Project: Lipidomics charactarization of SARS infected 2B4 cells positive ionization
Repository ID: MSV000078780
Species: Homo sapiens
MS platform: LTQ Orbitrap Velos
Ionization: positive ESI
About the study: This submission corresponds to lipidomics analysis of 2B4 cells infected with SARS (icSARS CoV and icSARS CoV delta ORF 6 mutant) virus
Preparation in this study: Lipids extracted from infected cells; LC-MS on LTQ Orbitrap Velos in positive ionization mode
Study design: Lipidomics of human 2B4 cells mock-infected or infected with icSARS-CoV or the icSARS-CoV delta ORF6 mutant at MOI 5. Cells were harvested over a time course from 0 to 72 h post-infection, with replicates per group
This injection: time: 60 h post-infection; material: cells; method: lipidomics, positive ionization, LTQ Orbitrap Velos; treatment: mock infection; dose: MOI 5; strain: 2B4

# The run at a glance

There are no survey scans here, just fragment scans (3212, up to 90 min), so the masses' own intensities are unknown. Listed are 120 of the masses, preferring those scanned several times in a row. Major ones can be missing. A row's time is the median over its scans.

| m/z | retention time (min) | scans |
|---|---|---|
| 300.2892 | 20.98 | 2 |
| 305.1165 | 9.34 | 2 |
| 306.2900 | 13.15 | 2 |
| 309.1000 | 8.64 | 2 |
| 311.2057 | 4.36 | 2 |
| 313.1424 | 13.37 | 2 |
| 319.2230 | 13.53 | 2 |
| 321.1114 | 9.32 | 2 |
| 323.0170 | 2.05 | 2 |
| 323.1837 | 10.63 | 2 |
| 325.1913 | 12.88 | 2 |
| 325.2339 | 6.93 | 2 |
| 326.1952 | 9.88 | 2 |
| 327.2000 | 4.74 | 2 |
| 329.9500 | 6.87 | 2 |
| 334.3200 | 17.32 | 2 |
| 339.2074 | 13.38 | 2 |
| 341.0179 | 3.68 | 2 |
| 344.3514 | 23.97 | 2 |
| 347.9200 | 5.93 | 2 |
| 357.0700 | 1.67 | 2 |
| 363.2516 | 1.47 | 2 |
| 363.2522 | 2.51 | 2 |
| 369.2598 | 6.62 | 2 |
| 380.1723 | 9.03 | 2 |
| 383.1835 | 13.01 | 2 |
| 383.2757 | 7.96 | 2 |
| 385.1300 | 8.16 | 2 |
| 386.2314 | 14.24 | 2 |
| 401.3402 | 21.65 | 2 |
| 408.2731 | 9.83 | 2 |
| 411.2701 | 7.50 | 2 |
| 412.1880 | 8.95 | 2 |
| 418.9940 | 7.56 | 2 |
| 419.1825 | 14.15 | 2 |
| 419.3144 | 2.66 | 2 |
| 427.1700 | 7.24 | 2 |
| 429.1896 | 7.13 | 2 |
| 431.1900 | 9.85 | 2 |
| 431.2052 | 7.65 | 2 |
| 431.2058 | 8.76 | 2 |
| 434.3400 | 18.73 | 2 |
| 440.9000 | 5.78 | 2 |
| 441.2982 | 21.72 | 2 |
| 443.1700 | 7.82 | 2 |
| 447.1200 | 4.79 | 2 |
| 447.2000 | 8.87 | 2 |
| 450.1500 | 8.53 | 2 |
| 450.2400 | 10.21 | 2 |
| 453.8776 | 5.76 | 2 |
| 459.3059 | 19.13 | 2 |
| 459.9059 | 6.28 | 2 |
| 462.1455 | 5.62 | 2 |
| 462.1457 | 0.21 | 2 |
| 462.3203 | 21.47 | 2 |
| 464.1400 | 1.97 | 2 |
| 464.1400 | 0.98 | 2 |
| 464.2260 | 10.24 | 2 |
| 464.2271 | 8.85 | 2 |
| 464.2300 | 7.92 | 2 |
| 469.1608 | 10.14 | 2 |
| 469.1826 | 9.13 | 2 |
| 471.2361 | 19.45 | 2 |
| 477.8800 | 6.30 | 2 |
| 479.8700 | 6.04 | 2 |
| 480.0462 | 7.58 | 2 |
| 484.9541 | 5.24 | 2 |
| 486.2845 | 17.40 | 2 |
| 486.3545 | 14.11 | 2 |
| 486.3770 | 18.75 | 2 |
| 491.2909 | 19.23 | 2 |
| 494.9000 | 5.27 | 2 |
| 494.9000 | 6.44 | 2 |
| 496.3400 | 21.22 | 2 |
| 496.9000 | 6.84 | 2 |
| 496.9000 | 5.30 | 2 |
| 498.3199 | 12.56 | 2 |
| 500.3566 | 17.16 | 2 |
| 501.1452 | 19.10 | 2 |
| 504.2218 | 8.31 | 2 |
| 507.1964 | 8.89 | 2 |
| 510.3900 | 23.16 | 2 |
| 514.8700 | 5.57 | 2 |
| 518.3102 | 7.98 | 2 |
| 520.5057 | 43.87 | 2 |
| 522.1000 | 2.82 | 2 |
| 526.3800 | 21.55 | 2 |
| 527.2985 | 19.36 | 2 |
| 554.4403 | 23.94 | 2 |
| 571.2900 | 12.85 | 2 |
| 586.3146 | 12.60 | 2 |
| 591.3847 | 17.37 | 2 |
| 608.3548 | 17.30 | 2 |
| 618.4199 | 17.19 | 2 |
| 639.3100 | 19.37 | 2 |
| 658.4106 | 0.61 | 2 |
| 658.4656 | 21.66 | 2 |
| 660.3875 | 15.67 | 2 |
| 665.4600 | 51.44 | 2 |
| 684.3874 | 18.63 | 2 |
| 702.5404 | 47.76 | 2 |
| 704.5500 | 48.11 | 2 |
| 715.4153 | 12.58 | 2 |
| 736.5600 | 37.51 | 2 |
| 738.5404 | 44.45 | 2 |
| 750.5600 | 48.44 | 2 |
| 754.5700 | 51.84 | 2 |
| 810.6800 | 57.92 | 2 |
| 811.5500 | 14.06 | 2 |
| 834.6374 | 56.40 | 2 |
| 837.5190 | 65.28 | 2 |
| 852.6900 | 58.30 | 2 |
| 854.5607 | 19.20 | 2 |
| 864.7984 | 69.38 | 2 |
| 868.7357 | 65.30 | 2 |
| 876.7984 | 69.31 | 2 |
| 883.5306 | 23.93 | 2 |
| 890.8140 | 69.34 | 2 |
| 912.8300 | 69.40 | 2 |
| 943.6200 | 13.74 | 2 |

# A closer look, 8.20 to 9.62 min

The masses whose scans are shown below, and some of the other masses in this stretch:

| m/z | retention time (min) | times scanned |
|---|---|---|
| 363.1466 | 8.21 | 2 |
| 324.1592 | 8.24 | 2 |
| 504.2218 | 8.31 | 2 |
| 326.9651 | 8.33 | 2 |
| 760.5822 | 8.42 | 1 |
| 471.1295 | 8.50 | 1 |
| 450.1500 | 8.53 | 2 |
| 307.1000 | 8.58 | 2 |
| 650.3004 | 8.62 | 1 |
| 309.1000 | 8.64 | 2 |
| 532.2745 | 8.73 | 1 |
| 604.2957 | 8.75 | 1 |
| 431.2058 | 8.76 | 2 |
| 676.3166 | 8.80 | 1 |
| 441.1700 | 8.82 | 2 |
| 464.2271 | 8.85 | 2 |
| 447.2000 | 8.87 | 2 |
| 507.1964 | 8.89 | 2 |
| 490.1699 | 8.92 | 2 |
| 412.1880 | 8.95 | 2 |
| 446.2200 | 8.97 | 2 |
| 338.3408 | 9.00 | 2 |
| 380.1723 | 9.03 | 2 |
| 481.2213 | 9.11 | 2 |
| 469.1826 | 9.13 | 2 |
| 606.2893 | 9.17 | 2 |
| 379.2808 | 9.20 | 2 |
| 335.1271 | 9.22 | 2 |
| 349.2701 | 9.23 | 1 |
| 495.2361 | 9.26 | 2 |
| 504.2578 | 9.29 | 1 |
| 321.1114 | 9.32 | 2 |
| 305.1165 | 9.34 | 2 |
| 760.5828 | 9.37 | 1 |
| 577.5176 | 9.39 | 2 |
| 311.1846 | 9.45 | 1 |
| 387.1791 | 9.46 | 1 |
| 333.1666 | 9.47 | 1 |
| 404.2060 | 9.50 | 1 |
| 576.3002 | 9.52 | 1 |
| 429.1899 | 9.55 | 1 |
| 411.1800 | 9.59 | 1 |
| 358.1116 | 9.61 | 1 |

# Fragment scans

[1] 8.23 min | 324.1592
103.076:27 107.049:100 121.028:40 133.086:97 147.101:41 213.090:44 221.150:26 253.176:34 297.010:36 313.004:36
Ion formula probably C20H22NO3+.
Fragment ions:
  103.076 = C5H11O2+
  107.049 = C7H7O+
  121.028 = C7H5O2+
  147.101 = C7H15O3+ loss of C13H7N
  213.090 = C14H13O2+ loss of C6H9NO

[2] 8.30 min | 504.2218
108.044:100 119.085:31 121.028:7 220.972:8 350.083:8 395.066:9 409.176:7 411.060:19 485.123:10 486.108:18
Ranked ion formulas (unconfirmed): C26H34NO9+, score 0.11. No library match.

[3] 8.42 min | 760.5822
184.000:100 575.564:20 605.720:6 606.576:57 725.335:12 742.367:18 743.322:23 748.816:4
A weak lead: PC 34:1, C42H82NO8P, [M+H]+.
Fragment ions:
  184.000 = C3H7NO6P+

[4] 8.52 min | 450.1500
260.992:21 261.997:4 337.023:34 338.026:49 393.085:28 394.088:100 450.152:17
Precursor loses C4H8 to 394.088. Ranked ion formulas (unconfirmed): C25H24NO7+, score 0.15. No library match.

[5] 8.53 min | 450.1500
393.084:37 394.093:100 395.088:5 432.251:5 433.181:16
Ranked ion formulas (unconfirmed): C23H25NNaO7+, score 0.11. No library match.

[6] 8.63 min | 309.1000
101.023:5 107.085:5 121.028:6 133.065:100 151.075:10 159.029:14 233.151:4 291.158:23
Ranked ion formulas (unconfirmed): C13H17N4O3S+, score 0.15. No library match.

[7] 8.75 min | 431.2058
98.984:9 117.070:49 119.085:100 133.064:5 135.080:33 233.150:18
Ion formula probably C24H31O7+. This scan alone may not settle the call.
Fragment ions:
  117.070 = C9H9+
  119.085 = C9H11+
  133.064 = C9H9O+
  135.080 = C9H11O+

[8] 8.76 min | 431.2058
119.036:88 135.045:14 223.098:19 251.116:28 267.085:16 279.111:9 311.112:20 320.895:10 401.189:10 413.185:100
Ion formula probably C24H31O7+. This scan alone may not settle the call. Some main peaks are unassigned, so the spectrum may be mixed.

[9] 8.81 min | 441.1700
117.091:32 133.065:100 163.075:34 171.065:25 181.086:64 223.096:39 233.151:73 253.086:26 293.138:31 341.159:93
Ion formula probably C21H29O10+. This scan alone may not settle the call.
Structure candidates for C21H28O10 [M+H]+, most likely first:
  0.24 Picrodendrin A, COC(CO)=C1CC2(OC1=O)C1OC1C1(O)C3C(=O)OC(C(OC)C21C)C3(O)C(C)C
  0.76 other
Fragment ions:
  117.091 = C6H13O2+
  133.065 = C9H9O+
  163.075 = C10H11O2+
  171.065 = C8H11O4+
  181.086 = C10H13O3+
  223.096 = C12H15O4+
  233.151 = C15H21O2+
  293.138 = C16H21O5+ loss of C5H8O5
  341.159 = C17H25O7+ loss of C4H4O3

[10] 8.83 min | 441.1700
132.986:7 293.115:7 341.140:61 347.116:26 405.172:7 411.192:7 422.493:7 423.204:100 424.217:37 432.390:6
Ion formula probably C21H29O10+. This scan alone may not settle the call. Some main peaks are unassigned, so the spectrum may be mixed.

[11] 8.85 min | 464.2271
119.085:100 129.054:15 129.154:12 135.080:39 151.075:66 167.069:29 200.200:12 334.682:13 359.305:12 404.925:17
Ion formula probably C24H34NO8+.
Fragment ions:
  119.085 = C9H11+
  129.054 = C6H9O3+
  135.080 = C9H11O+
  151.075 = C9H11O2+
  167.069 = C9H11O3+
  200.200 = C12H26NO+

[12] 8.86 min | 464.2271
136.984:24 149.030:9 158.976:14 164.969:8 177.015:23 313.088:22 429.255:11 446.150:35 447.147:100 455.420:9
Ion formula probably C24H34NO8+. This scan alone may not settle the call. Some main peaks are unassigned, so the spectrum may be mixed.

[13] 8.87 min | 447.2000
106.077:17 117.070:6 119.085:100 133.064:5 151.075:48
Ion C24H31O8+, likely [M+H]+ of C24H30O8; structure open.
Structure candidates for C24H30O8 [M+H]+, most likely first:
  0.13 COc1ccc(C2OC3COC(c4ccc(C)c(C)c4)OC3C(C(O)CO)O2)cc1OC
  0.09 COc1ccc(C2OCC3OC(c4ccc(C)c(C)c4)OC(C(O)CO)C3O2)cc1OC
  0.78 other
Fragment ions:
  117.070 = C9H9+
  119.085 = C9H11+
  133.064 = C9H9O+
  151.075 = C9H11O2+

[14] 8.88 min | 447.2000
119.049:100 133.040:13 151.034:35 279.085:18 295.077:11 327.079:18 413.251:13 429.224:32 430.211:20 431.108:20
The ion is C24H31O8+. This scan alone may not settle the call. Some main peaks are unassigned, so the spectrum may be mixed.

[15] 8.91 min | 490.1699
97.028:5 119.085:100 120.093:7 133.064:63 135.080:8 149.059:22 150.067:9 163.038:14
Ranked ion formulas (unconfirmed): C24H28NO10+, score 0.13. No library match.

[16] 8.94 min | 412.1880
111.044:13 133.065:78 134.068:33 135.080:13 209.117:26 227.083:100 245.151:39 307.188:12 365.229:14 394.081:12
Likely CC(C)(c1ccc(OCC(O)CO)cc1)c1ccc(OCC(O)CCl)cc1 (C21H27ClO5, [M+NH4]+).
Structure candidates for C21H27ClO5 [M+NH4]+, most likely first:
  0.83 CC(C)(c1ccc(OCC(O)CO)cc1)c1ccc(OCC(O)CCl)cc1
  0.17 other
Fragment ions:
  111.044 = C6H7O2+
  133.065 = C9H9O+
  135.080 = C9H11O+
  209.117 = C12H17O3+
  227.083 = C12H16ClO2+ loss of C9H15NO3
  245.151 = C16H21O2+ loss of C5H10ClNO3
  307.188 = C18H27O4+ loss of C3H4ClNO

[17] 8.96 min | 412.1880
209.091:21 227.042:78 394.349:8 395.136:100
The ion is C21H31ClNO5+. This scan alone may not settle the call. Some main peaks are unassigned, so the spectrum may be mixed.

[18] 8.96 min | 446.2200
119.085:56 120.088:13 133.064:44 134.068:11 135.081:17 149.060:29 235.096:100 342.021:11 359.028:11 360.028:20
Ion formula probably C24H32NO7+. This scan alone may not settle the call.
Fragment ions:
  119.085 = C9H11+
  133.064 = C9H9O+
  135.081 = C9H11O+
  149.060 = C9H9O2+
  235.096 = C13H15O4+

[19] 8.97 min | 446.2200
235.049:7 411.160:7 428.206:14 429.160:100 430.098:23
Ion formula probably C24H32NO7+. This scan alone may not settle the call. Some main peaks are unassigned, so the spectrum may be mixed.

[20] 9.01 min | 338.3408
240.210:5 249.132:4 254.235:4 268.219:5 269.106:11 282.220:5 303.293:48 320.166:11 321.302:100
The ion is C22H44NO+. This scan alone may not settle the call.

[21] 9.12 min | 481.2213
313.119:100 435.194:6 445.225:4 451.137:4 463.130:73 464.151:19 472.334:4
The ion is C28H33O7+. This scan alone may not settle the call. Some main peaks are unassigned, so the spectrum may be mixed.

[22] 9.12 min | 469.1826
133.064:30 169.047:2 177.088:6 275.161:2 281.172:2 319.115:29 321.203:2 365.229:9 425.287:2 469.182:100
Ion formula probably C24H30NaO8+. This scan alone may not settle the call.
Fragment ions:
  133.064 = C9H9O+
  169.047 = C6H10NaO4+
  177.088 = C9H14NaO2+
  469.182 = C24H30NaO8+ precursor

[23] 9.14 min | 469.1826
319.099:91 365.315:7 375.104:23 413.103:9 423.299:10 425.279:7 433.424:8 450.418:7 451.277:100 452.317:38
Ion formula probably C24H30NaO8+. This scan alone may not settle the call. Some main peaks are unassigned, so the spectrum may be mixed.

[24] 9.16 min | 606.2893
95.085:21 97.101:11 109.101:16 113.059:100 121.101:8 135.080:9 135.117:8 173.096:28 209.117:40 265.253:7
Ion C31H44NO11+, likely [M+NH4]+ of C31H40O11; structure open. Likely class: Benzene and substituted derivatives.
Fragment ions:
  95.085 = C7H11+
  97.101 = C7H13+
  109.101 = C8H13+
  113.059 = C6H9O2+
  121.101 = C9H13+
  135.080 = C9H11O+
  135.117 = C10H15+
  173.096 = C12H13O+
  209.117 = C12H17O3+
  265.253 = C18H33O+

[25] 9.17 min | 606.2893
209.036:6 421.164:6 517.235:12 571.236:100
The ion is C31H44NO11+. This scan alone may not settle the call.

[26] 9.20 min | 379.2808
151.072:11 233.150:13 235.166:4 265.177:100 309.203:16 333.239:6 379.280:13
Ranked ion formulas (unconfirmed): C18H39N2O6+, score 0.09. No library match.

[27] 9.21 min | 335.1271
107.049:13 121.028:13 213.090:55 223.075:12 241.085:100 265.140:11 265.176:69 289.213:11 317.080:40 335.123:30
Ion formula probably C21H19O4+.
Fragment ions:
  107.049 = C7H7O+
  121.028 = C7H5O2+
  213.090 = C14H13O2+ loss of C7H6O2
  223.075 = C15H11O2+ loss of C6H8O2
  241.085 = C15H13O3+ loss of C6H6O
  335.123 = C21H19O4+ precursor

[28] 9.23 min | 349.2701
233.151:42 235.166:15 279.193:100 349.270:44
Ranked ion formulas (unconfirmed): C22H37O3+, score 0.59. Under C22H37O3+: assigned ions: 279.193 C17H27O3+, 235.166 C15H23O2+, 233.151 C15H21O2+. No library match.

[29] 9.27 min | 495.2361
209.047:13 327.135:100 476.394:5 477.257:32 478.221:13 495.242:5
The ion is C29H35O7+. This scan alone may not settle the call. Some main peaks are unassigned, so the spectrum may be mixed.

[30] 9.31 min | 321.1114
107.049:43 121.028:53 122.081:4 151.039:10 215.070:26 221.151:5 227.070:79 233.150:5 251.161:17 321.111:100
Ion C20H17O4+, likely [M+H]+ of C20H16O4; structure open.
Fragment ions:
  107.049 = C7H7O+
  121.028 = C7H5O2+
  151.039 = C8H7O3+ loss of C12H10O
  215.070 = C13H11O3+ loss of C7H6O
  227.070 = C14H11O3+ loss of C6H6O
  321.111 = C20H17O4+ precursor

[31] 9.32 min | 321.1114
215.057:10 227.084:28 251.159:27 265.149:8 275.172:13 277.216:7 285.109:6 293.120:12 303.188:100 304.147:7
The ion is C20H17O4+. This scan alone may not settle the call. Some main peaks are unassigned, so the spectrum may be mixed.

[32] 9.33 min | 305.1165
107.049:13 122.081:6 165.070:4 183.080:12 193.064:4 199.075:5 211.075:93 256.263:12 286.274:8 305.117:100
Ion C20H17O3+, likely [M+H]+ of C20H16O3; structure open.
Structure candidates for C20H16O3 [M+H]+, most likely first:
  0.19 4-[2,2-bis(4-hydroxyphenyl)ethenyl]phenol, Oc1ccc(C=C(c2ccc(O)cc2)c2ccc(O)cc2)cc1
  0.14 Cc1cc(C(=C2C=CC(=O)C=C2)c2ccc(O)cc2)ccc1O
  0.67 other
Fragment ions:
  107.049 = C7H7O+ loss of C13H10O2
  165.070 = C13H9+ loss of C7H8O3
  183.080 = C13H11O+ loss of C7H6O2
  193.064 = C14H9O+ loss of C6H8O2
  199.075 = C13H11O2+ loss of C7H6O
  211.075 = C14H11O2+ loss of C6H6O
  305.117 = C20H17O3+ precursor

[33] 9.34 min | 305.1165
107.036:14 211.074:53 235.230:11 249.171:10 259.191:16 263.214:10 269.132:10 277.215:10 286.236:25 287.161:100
Ion formula probably C20H17O3+. This scan alone may not settle the call. Some main peaks are unassigned, so the spectrum may be mixed.

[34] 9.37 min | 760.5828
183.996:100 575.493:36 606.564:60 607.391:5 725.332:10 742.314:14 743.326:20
A weak lead: PC 34:1, C42H83NO8P, [M]+.
Fragment ions:
  606.564 = C35H77NO4P+ loss of C7H6O4

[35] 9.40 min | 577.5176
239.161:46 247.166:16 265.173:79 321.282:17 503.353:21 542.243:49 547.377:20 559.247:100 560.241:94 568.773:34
The ion is C37H69O4+. This scan alone may not settle the call. Some main peaks are unassigned, so the spectrum may be mixed.

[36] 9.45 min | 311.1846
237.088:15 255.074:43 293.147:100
Ion formula probably C17H27O5+. This scan alone may not settle the call. Some main peaks are unassigned, so the spectrum may be mixed.

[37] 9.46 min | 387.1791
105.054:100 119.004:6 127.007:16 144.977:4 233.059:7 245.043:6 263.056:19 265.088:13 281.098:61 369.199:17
Ion formula probably C22H27O6+.
Fragment ions:
  105.054 = C4H9O3+
  144.977 = C4HO6+
  245.043 = C13H9O5+ loss of C9H18O
  263.056 = C13H11O6+ loss of C9H16

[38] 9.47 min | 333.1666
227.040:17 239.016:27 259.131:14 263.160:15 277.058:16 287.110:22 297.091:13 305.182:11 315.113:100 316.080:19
Ion formula probably C17H26NaO5+. This scan alone may not settle the call. Some main peaks are unassigned, so the spectrum may be mixed.

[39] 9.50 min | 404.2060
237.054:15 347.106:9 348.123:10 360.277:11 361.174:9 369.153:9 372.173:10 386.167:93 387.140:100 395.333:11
Ion formula probably C22H30NO6+. This scan alone may not settle the call. Some main peaks are unassigned, so the spectrum may be mixed.

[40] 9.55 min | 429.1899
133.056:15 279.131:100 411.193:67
Ion formula probably C24H29O7+. This scan alone may not settle the call. Some main peaks are unassigned, so the spectrum may be mixed.

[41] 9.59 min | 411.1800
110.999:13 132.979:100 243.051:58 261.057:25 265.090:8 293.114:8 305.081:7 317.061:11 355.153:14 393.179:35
Ion formula probably C24H27O6+. This scan alone may not settle the call. Some main peaks are unassigned, so the spectrum may be mixed.

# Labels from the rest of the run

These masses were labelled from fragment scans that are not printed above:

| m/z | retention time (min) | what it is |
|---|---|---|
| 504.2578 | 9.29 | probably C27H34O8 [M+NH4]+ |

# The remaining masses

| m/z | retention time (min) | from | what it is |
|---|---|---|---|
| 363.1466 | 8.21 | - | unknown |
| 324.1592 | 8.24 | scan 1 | tentatively C20H22NO3+ |
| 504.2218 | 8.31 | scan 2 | unknown |
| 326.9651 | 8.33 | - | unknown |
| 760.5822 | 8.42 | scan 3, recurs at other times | tentatively PC 34:1, C42H82NO8P [M+H]+ (perhaps background, or a peak's tail) |
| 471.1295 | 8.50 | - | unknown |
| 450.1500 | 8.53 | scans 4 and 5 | unknown |
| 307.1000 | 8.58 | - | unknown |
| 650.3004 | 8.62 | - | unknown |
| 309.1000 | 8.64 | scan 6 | unknown |
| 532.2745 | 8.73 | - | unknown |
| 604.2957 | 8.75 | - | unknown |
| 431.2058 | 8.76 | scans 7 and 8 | tentatively C24H31O7+ |
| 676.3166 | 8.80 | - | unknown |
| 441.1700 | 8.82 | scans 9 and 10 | tentatively C21H29O10+ |
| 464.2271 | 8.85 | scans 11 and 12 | tentatively C24H34NO8+ |
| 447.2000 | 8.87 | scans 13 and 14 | probably C24H30O8 [M+H]+ |
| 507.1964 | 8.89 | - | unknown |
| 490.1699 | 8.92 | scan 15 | unknown |
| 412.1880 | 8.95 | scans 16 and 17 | likely CC(C)(c1ccc(OCC(O)CO)cc1)c1ccc(OCC(O)CCl)cc1, C21H27ClO5 [M+NH4]+ |
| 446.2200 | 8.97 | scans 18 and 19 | tentatively C24H32NO7+ |
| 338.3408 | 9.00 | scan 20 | probably C22H44NO+ |
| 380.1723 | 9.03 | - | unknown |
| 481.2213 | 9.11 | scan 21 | probably C28H33O7+ (the spectrum may be mixed) |
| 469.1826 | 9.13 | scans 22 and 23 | tentatively C24H30NaO8+ |
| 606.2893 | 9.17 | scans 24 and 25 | probably C31H40O11 [M+NH4]+ |
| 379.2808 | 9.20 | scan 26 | unknown |
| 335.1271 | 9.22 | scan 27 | tentatively C21H19O4+ |
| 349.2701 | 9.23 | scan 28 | unknown |
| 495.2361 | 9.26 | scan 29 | probably C29H35O7+ (the spectrum may be mixed) |
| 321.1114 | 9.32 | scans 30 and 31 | probably C20H16O4 [M+H]+ |
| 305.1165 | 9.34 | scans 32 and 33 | probably C20H16O3 [M+H]+ |
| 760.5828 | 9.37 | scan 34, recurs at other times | tentatively PC 34:1, C42H83NO8P [M]+ (perhaps background, or a peak's tail) |
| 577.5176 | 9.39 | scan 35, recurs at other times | probably C37H69O4+ (the spectrum may be mixed) (perhaps background, or a peak's tail) |
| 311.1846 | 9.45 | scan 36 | tentatively C17H27O5+ (the spectrum may be mixed) |
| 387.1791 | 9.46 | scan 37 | tentatively C22H27O6+ |
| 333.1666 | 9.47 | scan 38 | tentatively C17H26NaO5+ (the spectrum may be mixed) |
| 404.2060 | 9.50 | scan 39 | tentatively C22H30NO6+ (the spectrum may be mixed) |
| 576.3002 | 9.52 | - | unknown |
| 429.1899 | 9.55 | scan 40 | tentatively C24H29O7+ (the spectrum may be mixed) |
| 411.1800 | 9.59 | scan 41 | tentatively C24H27O6+ (the spectrum may be mixed) |
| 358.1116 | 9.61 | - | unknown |